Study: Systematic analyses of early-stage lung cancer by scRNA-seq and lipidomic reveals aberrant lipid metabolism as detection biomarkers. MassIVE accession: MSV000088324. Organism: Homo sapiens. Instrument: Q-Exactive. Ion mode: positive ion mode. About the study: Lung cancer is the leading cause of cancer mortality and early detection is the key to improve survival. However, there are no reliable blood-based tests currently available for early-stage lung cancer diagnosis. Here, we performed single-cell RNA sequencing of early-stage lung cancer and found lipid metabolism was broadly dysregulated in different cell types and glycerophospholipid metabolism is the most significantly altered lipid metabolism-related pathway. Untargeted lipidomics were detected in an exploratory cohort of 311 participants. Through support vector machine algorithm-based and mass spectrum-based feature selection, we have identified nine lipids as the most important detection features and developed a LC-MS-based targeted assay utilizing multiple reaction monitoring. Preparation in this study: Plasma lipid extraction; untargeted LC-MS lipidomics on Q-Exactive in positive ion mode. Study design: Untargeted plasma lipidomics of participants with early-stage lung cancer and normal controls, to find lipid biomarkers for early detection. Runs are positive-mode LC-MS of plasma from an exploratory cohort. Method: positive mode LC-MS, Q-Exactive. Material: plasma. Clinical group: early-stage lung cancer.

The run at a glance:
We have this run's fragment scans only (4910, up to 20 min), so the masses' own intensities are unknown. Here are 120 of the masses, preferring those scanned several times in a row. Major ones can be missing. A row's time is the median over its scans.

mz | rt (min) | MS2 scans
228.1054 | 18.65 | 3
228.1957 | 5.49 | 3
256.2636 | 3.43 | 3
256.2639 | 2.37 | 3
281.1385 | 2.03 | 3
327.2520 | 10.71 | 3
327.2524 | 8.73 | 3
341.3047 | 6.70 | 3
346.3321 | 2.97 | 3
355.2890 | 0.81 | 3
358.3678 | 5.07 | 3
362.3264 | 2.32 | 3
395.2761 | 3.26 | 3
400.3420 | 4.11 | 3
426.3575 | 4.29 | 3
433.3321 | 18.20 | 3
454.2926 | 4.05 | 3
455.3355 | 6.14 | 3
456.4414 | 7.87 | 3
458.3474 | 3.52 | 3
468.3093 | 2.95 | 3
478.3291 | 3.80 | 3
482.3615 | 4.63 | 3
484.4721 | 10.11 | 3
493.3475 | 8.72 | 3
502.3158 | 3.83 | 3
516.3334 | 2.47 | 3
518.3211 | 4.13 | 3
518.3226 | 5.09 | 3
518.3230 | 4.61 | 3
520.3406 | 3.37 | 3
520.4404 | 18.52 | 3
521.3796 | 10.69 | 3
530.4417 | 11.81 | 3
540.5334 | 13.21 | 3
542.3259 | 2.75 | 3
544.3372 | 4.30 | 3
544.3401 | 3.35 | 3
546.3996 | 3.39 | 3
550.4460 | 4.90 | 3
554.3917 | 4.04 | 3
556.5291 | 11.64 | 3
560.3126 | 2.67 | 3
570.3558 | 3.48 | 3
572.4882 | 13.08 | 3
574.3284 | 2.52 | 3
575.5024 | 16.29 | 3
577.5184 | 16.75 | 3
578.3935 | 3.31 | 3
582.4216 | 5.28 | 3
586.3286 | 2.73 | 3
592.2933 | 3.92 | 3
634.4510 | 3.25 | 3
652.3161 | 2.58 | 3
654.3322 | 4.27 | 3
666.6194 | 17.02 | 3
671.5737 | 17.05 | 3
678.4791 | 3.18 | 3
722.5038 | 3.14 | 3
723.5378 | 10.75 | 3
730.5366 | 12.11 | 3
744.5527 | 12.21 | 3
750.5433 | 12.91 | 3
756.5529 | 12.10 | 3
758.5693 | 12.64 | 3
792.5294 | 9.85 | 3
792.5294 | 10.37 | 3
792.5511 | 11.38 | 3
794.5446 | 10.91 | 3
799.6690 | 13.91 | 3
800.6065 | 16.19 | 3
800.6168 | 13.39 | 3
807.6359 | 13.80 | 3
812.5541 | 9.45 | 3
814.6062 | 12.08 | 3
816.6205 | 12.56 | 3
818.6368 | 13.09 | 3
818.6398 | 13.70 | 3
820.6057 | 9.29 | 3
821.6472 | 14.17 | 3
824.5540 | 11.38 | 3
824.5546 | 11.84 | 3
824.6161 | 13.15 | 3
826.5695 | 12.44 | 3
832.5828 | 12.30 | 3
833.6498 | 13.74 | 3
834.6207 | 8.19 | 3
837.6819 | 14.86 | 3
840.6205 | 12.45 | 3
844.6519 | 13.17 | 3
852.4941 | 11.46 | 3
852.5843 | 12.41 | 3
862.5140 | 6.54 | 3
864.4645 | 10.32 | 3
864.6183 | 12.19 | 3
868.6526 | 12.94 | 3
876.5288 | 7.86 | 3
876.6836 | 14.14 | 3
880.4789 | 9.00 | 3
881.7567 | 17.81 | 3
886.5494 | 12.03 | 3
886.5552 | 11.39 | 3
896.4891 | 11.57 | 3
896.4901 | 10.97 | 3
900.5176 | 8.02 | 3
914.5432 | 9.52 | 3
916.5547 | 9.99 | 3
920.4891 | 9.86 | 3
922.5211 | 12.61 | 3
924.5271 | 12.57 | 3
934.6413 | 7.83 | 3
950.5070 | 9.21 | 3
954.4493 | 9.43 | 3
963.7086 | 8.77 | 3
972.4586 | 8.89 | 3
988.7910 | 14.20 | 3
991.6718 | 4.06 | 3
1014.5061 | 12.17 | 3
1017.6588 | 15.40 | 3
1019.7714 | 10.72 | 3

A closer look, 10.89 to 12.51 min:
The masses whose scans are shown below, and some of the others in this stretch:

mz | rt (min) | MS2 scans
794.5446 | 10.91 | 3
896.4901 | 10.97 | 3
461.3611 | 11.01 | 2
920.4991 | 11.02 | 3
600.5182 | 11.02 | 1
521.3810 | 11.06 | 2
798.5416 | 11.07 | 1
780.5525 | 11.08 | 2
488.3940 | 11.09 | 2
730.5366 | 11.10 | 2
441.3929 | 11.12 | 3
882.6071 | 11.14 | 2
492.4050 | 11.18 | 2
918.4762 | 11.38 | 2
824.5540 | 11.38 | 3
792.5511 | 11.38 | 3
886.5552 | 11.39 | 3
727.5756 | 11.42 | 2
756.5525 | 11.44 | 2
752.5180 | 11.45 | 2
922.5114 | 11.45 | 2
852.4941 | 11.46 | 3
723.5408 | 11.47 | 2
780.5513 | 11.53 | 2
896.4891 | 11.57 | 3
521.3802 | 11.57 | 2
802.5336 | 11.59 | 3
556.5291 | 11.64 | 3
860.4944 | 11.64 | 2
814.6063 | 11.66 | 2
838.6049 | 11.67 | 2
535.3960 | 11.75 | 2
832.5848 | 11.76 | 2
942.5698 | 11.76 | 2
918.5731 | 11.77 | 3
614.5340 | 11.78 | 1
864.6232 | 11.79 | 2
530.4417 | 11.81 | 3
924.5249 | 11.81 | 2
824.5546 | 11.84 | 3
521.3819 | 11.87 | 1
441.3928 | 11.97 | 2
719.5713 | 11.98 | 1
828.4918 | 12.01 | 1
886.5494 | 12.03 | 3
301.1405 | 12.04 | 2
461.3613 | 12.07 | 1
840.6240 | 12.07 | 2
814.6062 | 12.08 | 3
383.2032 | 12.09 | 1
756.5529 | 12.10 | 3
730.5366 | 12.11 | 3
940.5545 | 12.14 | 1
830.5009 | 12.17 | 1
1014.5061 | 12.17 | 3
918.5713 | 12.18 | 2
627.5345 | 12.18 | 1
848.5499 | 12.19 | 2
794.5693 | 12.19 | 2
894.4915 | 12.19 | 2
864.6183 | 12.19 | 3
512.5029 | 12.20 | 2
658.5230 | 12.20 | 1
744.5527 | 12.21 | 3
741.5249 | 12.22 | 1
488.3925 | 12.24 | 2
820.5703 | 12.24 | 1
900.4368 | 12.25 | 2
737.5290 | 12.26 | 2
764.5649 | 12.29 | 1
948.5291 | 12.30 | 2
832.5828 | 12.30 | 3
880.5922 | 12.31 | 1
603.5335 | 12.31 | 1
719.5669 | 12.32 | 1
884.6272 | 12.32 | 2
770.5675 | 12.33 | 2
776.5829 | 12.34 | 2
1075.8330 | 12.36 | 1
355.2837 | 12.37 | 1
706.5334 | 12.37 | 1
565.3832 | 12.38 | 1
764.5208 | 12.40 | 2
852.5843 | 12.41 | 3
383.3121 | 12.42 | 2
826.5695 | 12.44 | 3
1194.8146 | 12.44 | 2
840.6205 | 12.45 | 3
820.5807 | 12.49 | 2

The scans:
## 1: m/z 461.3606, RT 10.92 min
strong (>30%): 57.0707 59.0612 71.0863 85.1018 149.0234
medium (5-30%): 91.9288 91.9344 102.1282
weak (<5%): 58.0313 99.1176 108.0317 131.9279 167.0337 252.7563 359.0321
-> Composition C29H49O4+; not identified further. Estimated probability 1.00. Class: Benzene and substituted derivatives.
Peak formulas, by exact mass:
- m/z 57.0707 C4H9+
- m/z 71.0863 C5H11+
- m/z 85.1018 C6H13+
- m/z 99.1176 C7H15+
- m/z 149.0234 C8H5O3+
- m/z 167.0337 C8H7O4+

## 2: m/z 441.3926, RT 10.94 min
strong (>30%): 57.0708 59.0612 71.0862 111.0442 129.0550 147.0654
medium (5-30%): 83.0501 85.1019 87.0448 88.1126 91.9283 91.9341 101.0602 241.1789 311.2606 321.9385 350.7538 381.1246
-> Likely formula C27H52O4 ([M+H]+, ion C27H53O4+). Estimated probability 0.89. Class: Fatty Acyls.
Candidates for C27H52O4 [M+H]+, with the chance of each:
- CCCCCCCCCCCCCOC(=O)CCCCC(=O)OCCCCCCCC (in silico): 0.14
- not listed: 0.86
Peak formulas, by exact mass:
- m/z 57.0708 C4H9+
- m/z 71.0862 C5H11+
- m/z 83.0501 C5H7O+
- m/z 85.1019 C6H13+
- m/z 87.0448 C4H7O2+
- m/z 101.0602 C5H9O2+
- m/z 111.0442 C6H7O2+
- m/z 129.0550 C6H9O3+
- m/z 147.0654 C6H11O4+
- m/z 311.2606 C19H35O3+

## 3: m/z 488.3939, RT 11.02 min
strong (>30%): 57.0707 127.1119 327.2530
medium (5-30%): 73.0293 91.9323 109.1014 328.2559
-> Ion formula probably C27H54NO6+.
Peak formulas, by exact mass:
- m/z 57.0707 C4H9+
- m/z 73.0293 C3H5O2+
- m/z 109.1014 C8H13+
- m/z 127.1119 C8H15O+
- m/z 327.2530 C19H35O4+

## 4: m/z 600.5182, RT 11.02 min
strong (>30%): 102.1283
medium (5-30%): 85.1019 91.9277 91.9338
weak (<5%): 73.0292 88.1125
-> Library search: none. Ranked ion formulas (unconfirmed): C35H70NO6+, score 0.49. Small ions: 102.1283 C6H16N+, 85.1019 C6H13+.

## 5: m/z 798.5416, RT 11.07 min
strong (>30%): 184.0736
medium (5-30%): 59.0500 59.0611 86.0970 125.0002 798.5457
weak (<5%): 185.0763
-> A weak lead: PC 34:1, C42H82NO8P, [M+K]+. This ion alone may not settle the call. Estimated probability 0.67.
Peak formulas, by exact mass:
- m/z 59.0500 C3H7O+
- m/z 86.0970 C5H12N+
- m/z 798.5457 precursor

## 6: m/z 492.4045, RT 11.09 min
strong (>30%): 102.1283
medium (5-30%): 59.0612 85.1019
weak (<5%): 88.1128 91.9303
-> Ion formula probably C30H54NO4+. Estimated probability 0.81.
Peak formulas, by exact mass:
- m/z 85.1019 C6H13+

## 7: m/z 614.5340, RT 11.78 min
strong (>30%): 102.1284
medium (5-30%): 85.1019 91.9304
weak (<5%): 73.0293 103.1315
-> Ion formula probably C36H72NO6+. Estimated probability 0.56.
Peak formulas, by exact mass:
- m/z 73.0293 C3H5O2+
- m/z 85.1019 C6H13+
- m/z 102.1284 C6H16N+

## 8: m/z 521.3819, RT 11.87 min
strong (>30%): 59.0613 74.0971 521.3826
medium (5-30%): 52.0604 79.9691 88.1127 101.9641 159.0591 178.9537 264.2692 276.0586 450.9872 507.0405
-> Composition C29H54NaO6+; not identified further. This scan alone may not settle the call. Much of the strong signal is not assigned to this ion.

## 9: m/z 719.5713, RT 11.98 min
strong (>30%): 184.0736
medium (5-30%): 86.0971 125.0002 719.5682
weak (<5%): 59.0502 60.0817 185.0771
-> Likely formula C39H79N2O7P ([M+H]+, ion C39H80N2O7P+). Estimated probability 0.87.
Peak formulas, by exact mass:
- m/z 86.0971 C5H12N+
- m/z 184.0736 C5H15NO4P+
- m/z 719.5682 precursor

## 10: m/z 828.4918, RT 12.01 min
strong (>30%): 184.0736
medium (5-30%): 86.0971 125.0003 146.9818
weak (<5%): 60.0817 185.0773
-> Ion formula probably C45H76KNO8P+.
Peak formulas, by exact mass:
- m/z 86.0971 C5H12N+

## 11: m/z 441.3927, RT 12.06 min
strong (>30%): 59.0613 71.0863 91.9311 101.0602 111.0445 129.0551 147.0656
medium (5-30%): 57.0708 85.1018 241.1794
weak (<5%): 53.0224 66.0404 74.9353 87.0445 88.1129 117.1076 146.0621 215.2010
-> Likely formula C27H52O4 ([M+H]+, ion C27H53O4+). Estimated probability 0.89. Class: Fatty Acyls.
Candidates for C27H52O4 [M+H]+, with the chance of each:
- CCCCCCCCCCCCCOC(=O)CCCCC(=O)OCCCCCCCC (in silico): 0.14
- not listed: 0.86
Peak formulas, by exact mass:
- m/z 57.0708 C4H9+
- m/z 71.0863 C5H11+
- m/z 85.1018 C6H13+
- m/z 87.0445 C4H7O2+
- m/z 101.0602 C5H9O2+
- m/z 111.0445 C6H7O2+
- m/z 129.0551 C6H9O3+
- m/z 147.0656 C6H11O4+
- m/z 215.2010 C13H27O2+
- m/z 241.1794 C14H25O3+

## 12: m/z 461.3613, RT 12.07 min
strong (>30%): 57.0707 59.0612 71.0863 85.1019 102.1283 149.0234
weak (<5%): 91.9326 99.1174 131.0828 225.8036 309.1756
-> Likely formula C29H48O4 ([M+H]+, ion C29H49O4+). Estimated probability 0.85. Class: Benzene and substituted derivatives.
Candidates for C29H48O4 [M+H]+, with the chance of each:
- CC(C)CCCCCCCCOC(=O)c1ccccc1C(=O)OCCCCCCCC(C)C: 0.10
- 1-O-decyl 2-O-undecyl benzene-1,2-dicarboxylate, CCCCCCCCCCCOC(=O)c1ccccc1C(=O)OCCCCCCCCCC: 0.08
- CC(C)CCCCCCCCCCOC(=O)c1ccccc1C(=O)OCCCCCC(C)C: 0.05
- 1-O-decyl 2-O-(9-methyldecyl) benzene-1,2-dicarboxylate, CCCCCCCCCCOC(=O)c1ccccc1C(=O)OCCCCCCCCC(C)C: 0.04
- 2-O-(8-methylnonyl) 1-O-undecyl benzene-1,2-dicarboxylate, CCCCCCCCCCCOC(=O)c1ccccc1C(=O)OCCCCCCCC(C)C: 0.03
- not listed: 0.70
Peak formulas, by exact mass:
- m/z 57.0707 C4H9+
- m/z 71.0863 C5H11+
- m/z 85.1019 C6H13+
- m/z 149.0234 C8H5O3+

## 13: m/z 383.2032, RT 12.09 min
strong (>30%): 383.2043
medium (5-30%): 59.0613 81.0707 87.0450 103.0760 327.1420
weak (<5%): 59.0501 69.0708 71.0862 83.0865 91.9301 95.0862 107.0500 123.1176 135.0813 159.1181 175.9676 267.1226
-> Likely Tributyl citrate, CCCCOC(=O)CC(O)(CC(=O)OCCCC)C(=O)OCCCC (C18H32O7, [M+Na]+). Estimated probability 0.72. Class: Carboxylic acids and derivatives. This ion alone may not settle the call.
Peak formulas, by exact mass:
- m/z 59.0501 C3H7O+
- m/z 69.0708 C5H9+
- m/z 71.0862 C5H11+
- m/z 81.0707 C6H9+
- m/z 83.0865 C6H11+
- m/z 87.0450 C4H7O2+
- m/z 95.0862 C7H11+
- m/z 103.0760 C5H11O2+ (piece *C(=O)OCCCC)
- m/z 107.0500 C7H7O+
- m/z 123.1176 C9H15+
- m/z 135.0813 C9H11O+
- m/z 159.1181 C12H15+
- m/z 267.1226 C12H20NaO5+
- m/z 327.1420 C14H24NaO7+ (loss of C4H8)
- m/z 383.2043 precursor

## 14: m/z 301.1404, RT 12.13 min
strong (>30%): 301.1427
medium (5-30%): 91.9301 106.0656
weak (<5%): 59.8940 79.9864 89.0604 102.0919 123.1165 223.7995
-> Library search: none. No formula scored well. Small ions: 106.0656 C7H8N+, 89.0604 C4H9O2+.

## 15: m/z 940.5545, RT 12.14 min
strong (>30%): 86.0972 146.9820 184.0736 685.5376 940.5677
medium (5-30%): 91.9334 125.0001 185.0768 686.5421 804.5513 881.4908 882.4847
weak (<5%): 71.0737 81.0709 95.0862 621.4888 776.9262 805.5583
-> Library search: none. No formula scored well. Losses from the precursor: C3H9N to 881.4908. Small ions: 86.0972 C5H12N+.

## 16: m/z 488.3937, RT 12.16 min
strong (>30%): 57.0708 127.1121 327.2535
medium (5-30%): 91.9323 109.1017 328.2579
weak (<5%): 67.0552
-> Ion formula probably C27H54NO6+.
Peak formulas, by exact mass:
- m/z 57.0708 C4H9+
- m/z 67.0552 C5H7+
- m/z 109.1017 C8H13+
- m/z 127.1121 C8H15O+
- m/z 327.2535 C19H35O4+

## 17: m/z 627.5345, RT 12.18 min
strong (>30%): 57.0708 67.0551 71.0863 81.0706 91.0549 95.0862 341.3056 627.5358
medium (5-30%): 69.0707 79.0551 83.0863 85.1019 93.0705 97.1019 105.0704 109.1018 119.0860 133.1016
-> Ion formula probably C41H71O4+. Estimated probability 0.51.
Peak formulas, by exact mass:
- m/z 57.0708 C4H9+
- m/z 67.0551 C5H7+
- m/z 69.0707 C5H9+
- m/z 71.0863 C5H11+
- m/z 79.0551 C6H7+
- m/z 81.0706 C6H9+
- m/z 83.0863 C6H11+
- m/z 85.1019 C6H13+
- m/z 91.0549 C7H7+
- m/z 93.0705 C7H9+
- m/z 95.0862 C7H11+
- m/z 97.1019 C7H13+
- m/z 105.0704 C8H9+
- m/z 109.1018 C8H13+
- m/z 119.0860 C9H11+
- m/z 133.1016 C10H13+
- m/z 341.3056 C21H41O3+
- m/z 627.5358 precursor

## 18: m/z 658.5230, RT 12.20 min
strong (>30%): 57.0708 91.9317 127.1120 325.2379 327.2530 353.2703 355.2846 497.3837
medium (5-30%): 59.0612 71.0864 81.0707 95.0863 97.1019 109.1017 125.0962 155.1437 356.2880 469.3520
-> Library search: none. Ranked ion formulas (unconfirmed): C37H72NO8+, score 0.42. Small ions: 109.1017 C8H13+, 97.1019 C7H13+, 95.0863 C7H11+, 81.0707 C6H9+, 71.0864 C5H11+, 59.0612 C2H7N2+, 57.0708 C4H9+.

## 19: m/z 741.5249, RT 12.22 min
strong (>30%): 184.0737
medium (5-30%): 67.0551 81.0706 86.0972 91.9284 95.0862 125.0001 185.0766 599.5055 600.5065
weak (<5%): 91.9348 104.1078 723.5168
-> Ion formula probably C41H75NO8P+. Estimated probability 0.87. Class: Glycerophospholipids. The selected precursor is its M+1 isotope peak.

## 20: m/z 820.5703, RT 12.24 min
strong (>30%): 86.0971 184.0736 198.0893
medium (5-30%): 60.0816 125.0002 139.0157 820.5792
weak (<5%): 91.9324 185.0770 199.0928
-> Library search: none. No formula scored well. Small ions: 86.0971 C5H12N+, 60.0816 C3H10N+.

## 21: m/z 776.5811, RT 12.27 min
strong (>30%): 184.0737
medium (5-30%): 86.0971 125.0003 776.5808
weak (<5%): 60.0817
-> Likely formula C42H82NO9P ([M+H]+, ion C42H83NO9P+). Estimated probability 0.85. Class: Glycerophospholipids.
Peak formulas, by exact mass:
- m/z 86.0971 C5H12N+
- m/z 125.0003 C2H6O4P+
- m/z 184.0737 C5H15NO4P+
- m/z 776.5808 precursor

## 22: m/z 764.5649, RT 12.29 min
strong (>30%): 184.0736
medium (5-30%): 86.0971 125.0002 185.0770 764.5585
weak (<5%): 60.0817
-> Likely formula C44H78NO7P ([M+H]+, ion C44H79NO7P+). Estimated probability 0.78.
Peak formulas, by exact mass:
- m/z 86.0971 C5H12N+
- m/z 125.0002 C2H6O4P+
- m/z 184.0736 C5H15NO4P+
- m/z 764.5585 precursor

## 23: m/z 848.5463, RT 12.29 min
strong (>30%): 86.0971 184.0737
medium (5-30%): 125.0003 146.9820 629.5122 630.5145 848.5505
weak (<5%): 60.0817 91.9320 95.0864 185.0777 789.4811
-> Ion formula probably C45H80NNaO10P+. This ion alone may not settle the call. Estimated probability 0.69.
Peak formulas, by exact mass:
- m/z 60.0817 C3H10N+
- m/z 86.0971 C5H12N+
- m/z 146.9820 C2H5NaO4P+
- m/z 848.5505 precursor

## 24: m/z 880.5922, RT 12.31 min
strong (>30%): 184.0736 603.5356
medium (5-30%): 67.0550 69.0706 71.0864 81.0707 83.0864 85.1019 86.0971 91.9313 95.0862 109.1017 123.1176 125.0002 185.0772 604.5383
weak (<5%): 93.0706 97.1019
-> Composition C45H87NO13P+; not identified further. Estimated probability 0.93. Class: Glycerophospholipids. This scan alone may not settle the call.
Peak formulas, by exact mass:
- m/z 67.0550 C5H7+
- m/z 69.0706 C5H9+
- m/z 71.0864 C5H11+
- m/z 81.0707 C6H9+
- m/z 83.0864 C6H11+
- m/z 85.1019 C6H13+
- m/z 93.0706 C7H9+
- m/z 95.0862 C7H11+
- m/z 97.1019 C7H13+
- m/z 109.1017 C8H13+
- m/z 123.1176 C9H15+
- m/z 125.0002 C2H6O4P+
- m/z 184.0736 C5H15NO4P+
- m/z 603.5356 C39H71O4+

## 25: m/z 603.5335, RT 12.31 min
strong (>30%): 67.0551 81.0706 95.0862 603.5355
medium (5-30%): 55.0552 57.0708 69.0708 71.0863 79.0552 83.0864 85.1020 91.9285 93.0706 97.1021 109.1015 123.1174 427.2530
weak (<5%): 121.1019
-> Ion formula probably C39H71O4+.
Peak formulas, by exact mass:
- m/z 55.0552 C4H7+
- m/z 57.0708 C4H9+
- m/z 67.0551 C5H7+
- m/z 69.0708 C5H9+
- m/z 71.0863 C5H11+
- m/z 79.0552 C6H7+
- m/z 81.0706 C6H9+
- m/z 83.0864 C6H11+
- m/z 85.1020 C6H13+
- m/z 93.0706 C7H9+
- m/z 95.0862 C7H11+
- m/z 97.1021 C7H13+
- m/z 109.1015 C8H13+
- m/z 121.1019 C9H13+
- m/z 123.1174 C9H15+
- m/z 603.5355 precursor

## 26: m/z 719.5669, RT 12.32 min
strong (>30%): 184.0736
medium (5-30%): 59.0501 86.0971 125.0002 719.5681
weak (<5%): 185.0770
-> Likely formula C39H79N2O7P ([M+H]+, ion C39H80N2O7P+). Estimated probability 0.86.
Peak formulas, by exact mass:
- m/z 59.0501 C3H7O+
- m/z 86.0971 C5H12N+
- m/z 125.0002 C2H6O4P+
- m/z 184.0736 C5H15NO4P+
- m/z 719.5681 precursor

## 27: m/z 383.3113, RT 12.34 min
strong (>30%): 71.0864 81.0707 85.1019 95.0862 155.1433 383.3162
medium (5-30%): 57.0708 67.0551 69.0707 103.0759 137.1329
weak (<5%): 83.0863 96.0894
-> Ion formula probably C23H43O4+.
Peak formulas, by exact mass:
- m/z 57.0708 C4H9+
- m/z 67.0551 C5H7+
- m/z 69.0707 C5H9+
- m/z 71.0864 C5H11+
- m/z 81.0707 C6H9+
- m/z 83.0863 C6H11+
- m/z 85.1019 C6H13+
- m/z 95.0862 C7H11+
- m/z 103.0759 C5H11O2+
- m/z 137.1329 C10H17+
- m/z 155.1433 C10H19O+
- m/z 383.3162 precursor

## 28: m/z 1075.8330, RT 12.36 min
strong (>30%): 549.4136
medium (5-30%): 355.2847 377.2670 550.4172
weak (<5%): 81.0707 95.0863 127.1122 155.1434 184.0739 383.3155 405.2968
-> Composition C62H116NaO12+; not identified further. Much of the strong signal is not assigned to this ion.

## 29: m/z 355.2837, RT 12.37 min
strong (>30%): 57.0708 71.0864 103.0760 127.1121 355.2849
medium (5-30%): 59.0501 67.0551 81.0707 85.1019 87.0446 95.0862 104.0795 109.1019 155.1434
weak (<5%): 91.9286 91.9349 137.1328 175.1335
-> Composition C21H39O4+; not identified further. This scan alone may not settle the call. Estimated probability 0.96.
Peak formulas, by exact mass:
- m/z 57.0708 C4H9+
- m/z 59.0501 C3H7O+
- m/z 67.0551 C5H7+
- m/z 71.0864 C5H11+
- m/z 81.0707 C6H9+
- m/z 85.1019 C6H13+
- m/z 87.0446 C4H7O2+
- m/z 95.0862 C7H11+
- m/z 103.0760 C5H11O2+
- m/z 109.1019 C8H13+
- m/z 127.1121 C8H15O+
- m/z 137.1328 C10H17+
- m/z 155.1434 C10H19O+
- m/z 175.1335 C9H19O3+
- m/z 355.2849 precursor

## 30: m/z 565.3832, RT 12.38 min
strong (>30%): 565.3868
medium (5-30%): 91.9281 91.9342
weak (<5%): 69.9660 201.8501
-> Ion formula probably C31H58KO6+. This ion alone may not settle the call.

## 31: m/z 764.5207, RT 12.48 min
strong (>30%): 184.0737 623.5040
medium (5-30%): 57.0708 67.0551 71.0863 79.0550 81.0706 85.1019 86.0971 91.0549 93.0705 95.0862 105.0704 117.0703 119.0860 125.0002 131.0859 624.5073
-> Composition C43H75NO8P+; not identified further. Estimated probability 0.98. Class: Glycerophospholipids.
Peak formulas, by exact mass:
- m/z 57.0708 C4H9+
- m/z 67.0551 C5H7+
- m/z 71.0863 C5H11+
- m/z 79.0550 C6H7+
- m/z 81.0706 C6H9+
- m/z 85.1019 C6H13+
- m/z 86.0971 C5H12N+
- m/z 91.0549 C7H7+
- m/z 93.0705 C7H9+
- m/z 95.0862 C7H11+
- m/z 105.0704 C8H9+
- m/z 117.0703 C9H9+
- m/z 119.0860 C9H11+
- m/z 125.0002 C2H6O4P+
- m/z 131.0859 C10H11+
- m/z 184.0737 C5H15NO4P+

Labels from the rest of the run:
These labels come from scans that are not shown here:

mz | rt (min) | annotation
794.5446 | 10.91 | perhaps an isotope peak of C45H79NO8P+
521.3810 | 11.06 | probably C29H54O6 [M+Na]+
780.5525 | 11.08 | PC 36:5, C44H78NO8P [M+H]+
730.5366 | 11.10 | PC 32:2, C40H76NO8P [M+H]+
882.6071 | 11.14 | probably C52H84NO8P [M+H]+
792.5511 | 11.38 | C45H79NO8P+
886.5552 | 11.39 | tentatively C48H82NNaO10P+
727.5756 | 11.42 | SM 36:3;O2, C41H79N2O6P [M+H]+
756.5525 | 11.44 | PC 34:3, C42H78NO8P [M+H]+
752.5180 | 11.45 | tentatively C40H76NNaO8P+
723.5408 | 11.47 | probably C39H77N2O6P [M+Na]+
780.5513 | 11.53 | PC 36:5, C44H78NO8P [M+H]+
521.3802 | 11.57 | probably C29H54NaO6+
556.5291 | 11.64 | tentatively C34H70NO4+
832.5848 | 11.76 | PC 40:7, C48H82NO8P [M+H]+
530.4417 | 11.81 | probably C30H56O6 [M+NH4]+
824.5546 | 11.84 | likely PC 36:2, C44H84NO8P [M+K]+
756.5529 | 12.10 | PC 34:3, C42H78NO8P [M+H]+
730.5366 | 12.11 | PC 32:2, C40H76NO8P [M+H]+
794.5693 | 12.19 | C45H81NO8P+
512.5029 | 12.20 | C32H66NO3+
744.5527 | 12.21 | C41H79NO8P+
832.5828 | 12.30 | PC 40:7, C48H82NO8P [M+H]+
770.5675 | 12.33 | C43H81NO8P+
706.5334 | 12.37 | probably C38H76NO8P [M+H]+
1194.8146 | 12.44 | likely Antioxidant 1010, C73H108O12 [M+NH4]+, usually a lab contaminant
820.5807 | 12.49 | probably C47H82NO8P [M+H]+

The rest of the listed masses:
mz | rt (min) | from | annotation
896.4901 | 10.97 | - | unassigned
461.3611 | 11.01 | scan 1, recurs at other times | C29H49O4+ (perhaps background, or a peak's tail)
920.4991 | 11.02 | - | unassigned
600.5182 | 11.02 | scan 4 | unassigned
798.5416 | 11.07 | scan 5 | tentatively PC 34:1, C42H82NO8P [M+K]+
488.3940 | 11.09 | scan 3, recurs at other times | tentatively C27H54NO6+ (perhaps background, or a peak's tail)
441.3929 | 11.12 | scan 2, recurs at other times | probably C27H52O4 [M+H]+ (perhaps background, or a peak's tail)
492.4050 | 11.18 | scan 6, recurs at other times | tentatively C30H54NO4+ (perhaps background, or a peak's tail)
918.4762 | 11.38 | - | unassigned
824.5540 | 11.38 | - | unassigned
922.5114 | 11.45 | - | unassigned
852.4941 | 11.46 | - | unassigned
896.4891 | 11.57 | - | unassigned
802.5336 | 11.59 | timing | probably [M+Na]+ of the molecule that gives 780.5513 (PC 36:5)
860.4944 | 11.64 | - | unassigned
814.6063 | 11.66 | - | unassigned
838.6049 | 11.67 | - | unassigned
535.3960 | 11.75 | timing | probably [M+Na]+ of the molecule that gives 530.4417 (C30H56O6)
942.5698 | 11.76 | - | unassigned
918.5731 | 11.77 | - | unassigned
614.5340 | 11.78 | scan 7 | tentatively C36H72NO6+
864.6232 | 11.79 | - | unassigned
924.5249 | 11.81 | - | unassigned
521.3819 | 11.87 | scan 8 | probably C29H54NaO6+ (the spectrum may be mixed)
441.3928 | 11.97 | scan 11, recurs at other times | probably C27H52O4 [M+H]+ (perhaps background, or a peak's tail)
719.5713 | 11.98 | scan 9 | probably C39H79N2O7P [M+H]+
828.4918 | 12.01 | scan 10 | tentatively C45H76KNO8P+
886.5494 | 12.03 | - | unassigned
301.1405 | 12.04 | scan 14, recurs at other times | unassigned (perhaps background, or a peak's tail)
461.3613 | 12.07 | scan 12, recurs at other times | probably C29H48O4 [M+H]+ (perhaps background, or a peak's tail)
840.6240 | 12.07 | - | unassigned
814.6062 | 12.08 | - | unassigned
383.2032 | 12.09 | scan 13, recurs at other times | likely Tributyl citrate, C18H32O7 [M+Na]+, usually a lab contaminant (perhaps background, or a peak's tail)
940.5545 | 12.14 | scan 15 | unassigned
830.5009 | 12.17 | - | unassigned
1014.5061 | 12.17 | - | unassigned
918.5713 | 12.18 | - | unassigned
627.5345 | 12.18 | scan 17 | tentatively C41H71O4+
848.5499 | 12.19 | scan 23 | tentatively C45H80NNaO10P+
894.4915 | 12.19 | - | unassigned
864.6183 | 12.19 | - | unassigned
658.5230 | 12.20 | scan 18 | unassigned
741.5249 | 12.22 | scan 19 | perhaps an isotope peak of C41H75NO8P+
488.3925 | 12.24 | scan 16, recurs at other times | tentatively C27H54NO6+ (perhaps background, or a peak's tail)
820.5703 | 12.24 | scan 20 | unassigned
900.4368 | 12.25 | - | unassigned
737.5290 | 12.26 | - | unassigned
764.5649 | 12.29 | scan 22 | probably C44H78NO7P [M+H]+
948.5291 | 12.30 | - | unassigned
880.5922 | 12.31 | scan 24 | probably C45H87NO13P+
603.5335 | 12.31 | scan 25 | tentatively C39H71O4+
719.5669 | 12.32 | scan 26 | probably C39H79N2O7P [M+H]+
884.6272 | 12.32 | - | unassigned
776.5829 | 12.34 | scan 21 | probably C42H82NO9P [M+H]+
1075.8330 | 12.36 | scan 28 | probably C62H116NaO12+ (the spectrum may be mixed)
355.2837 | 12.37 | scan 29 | probably C21H39O4+
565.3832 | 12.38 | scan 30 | tentatively C31H58KO6+
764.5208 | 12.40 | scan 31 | C43H75NO8P+
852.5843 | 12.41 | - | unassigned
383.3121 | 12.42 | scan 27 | tentatively C23H43O4+
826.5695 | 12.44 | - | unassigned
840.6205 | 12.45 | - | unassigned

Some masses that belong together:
- At 11.53 min, 2 masses probably come from one molecule, PC 36:5 (C44H78NO8P): 780.5513 [M+H]+ and 802.5336 [M+Na]+.
- At 11.81 min, 2 masses probably come from one molecule, C30H56O6: 530.4417 [M+NH4]+ and 535.3960 [M+Na]+.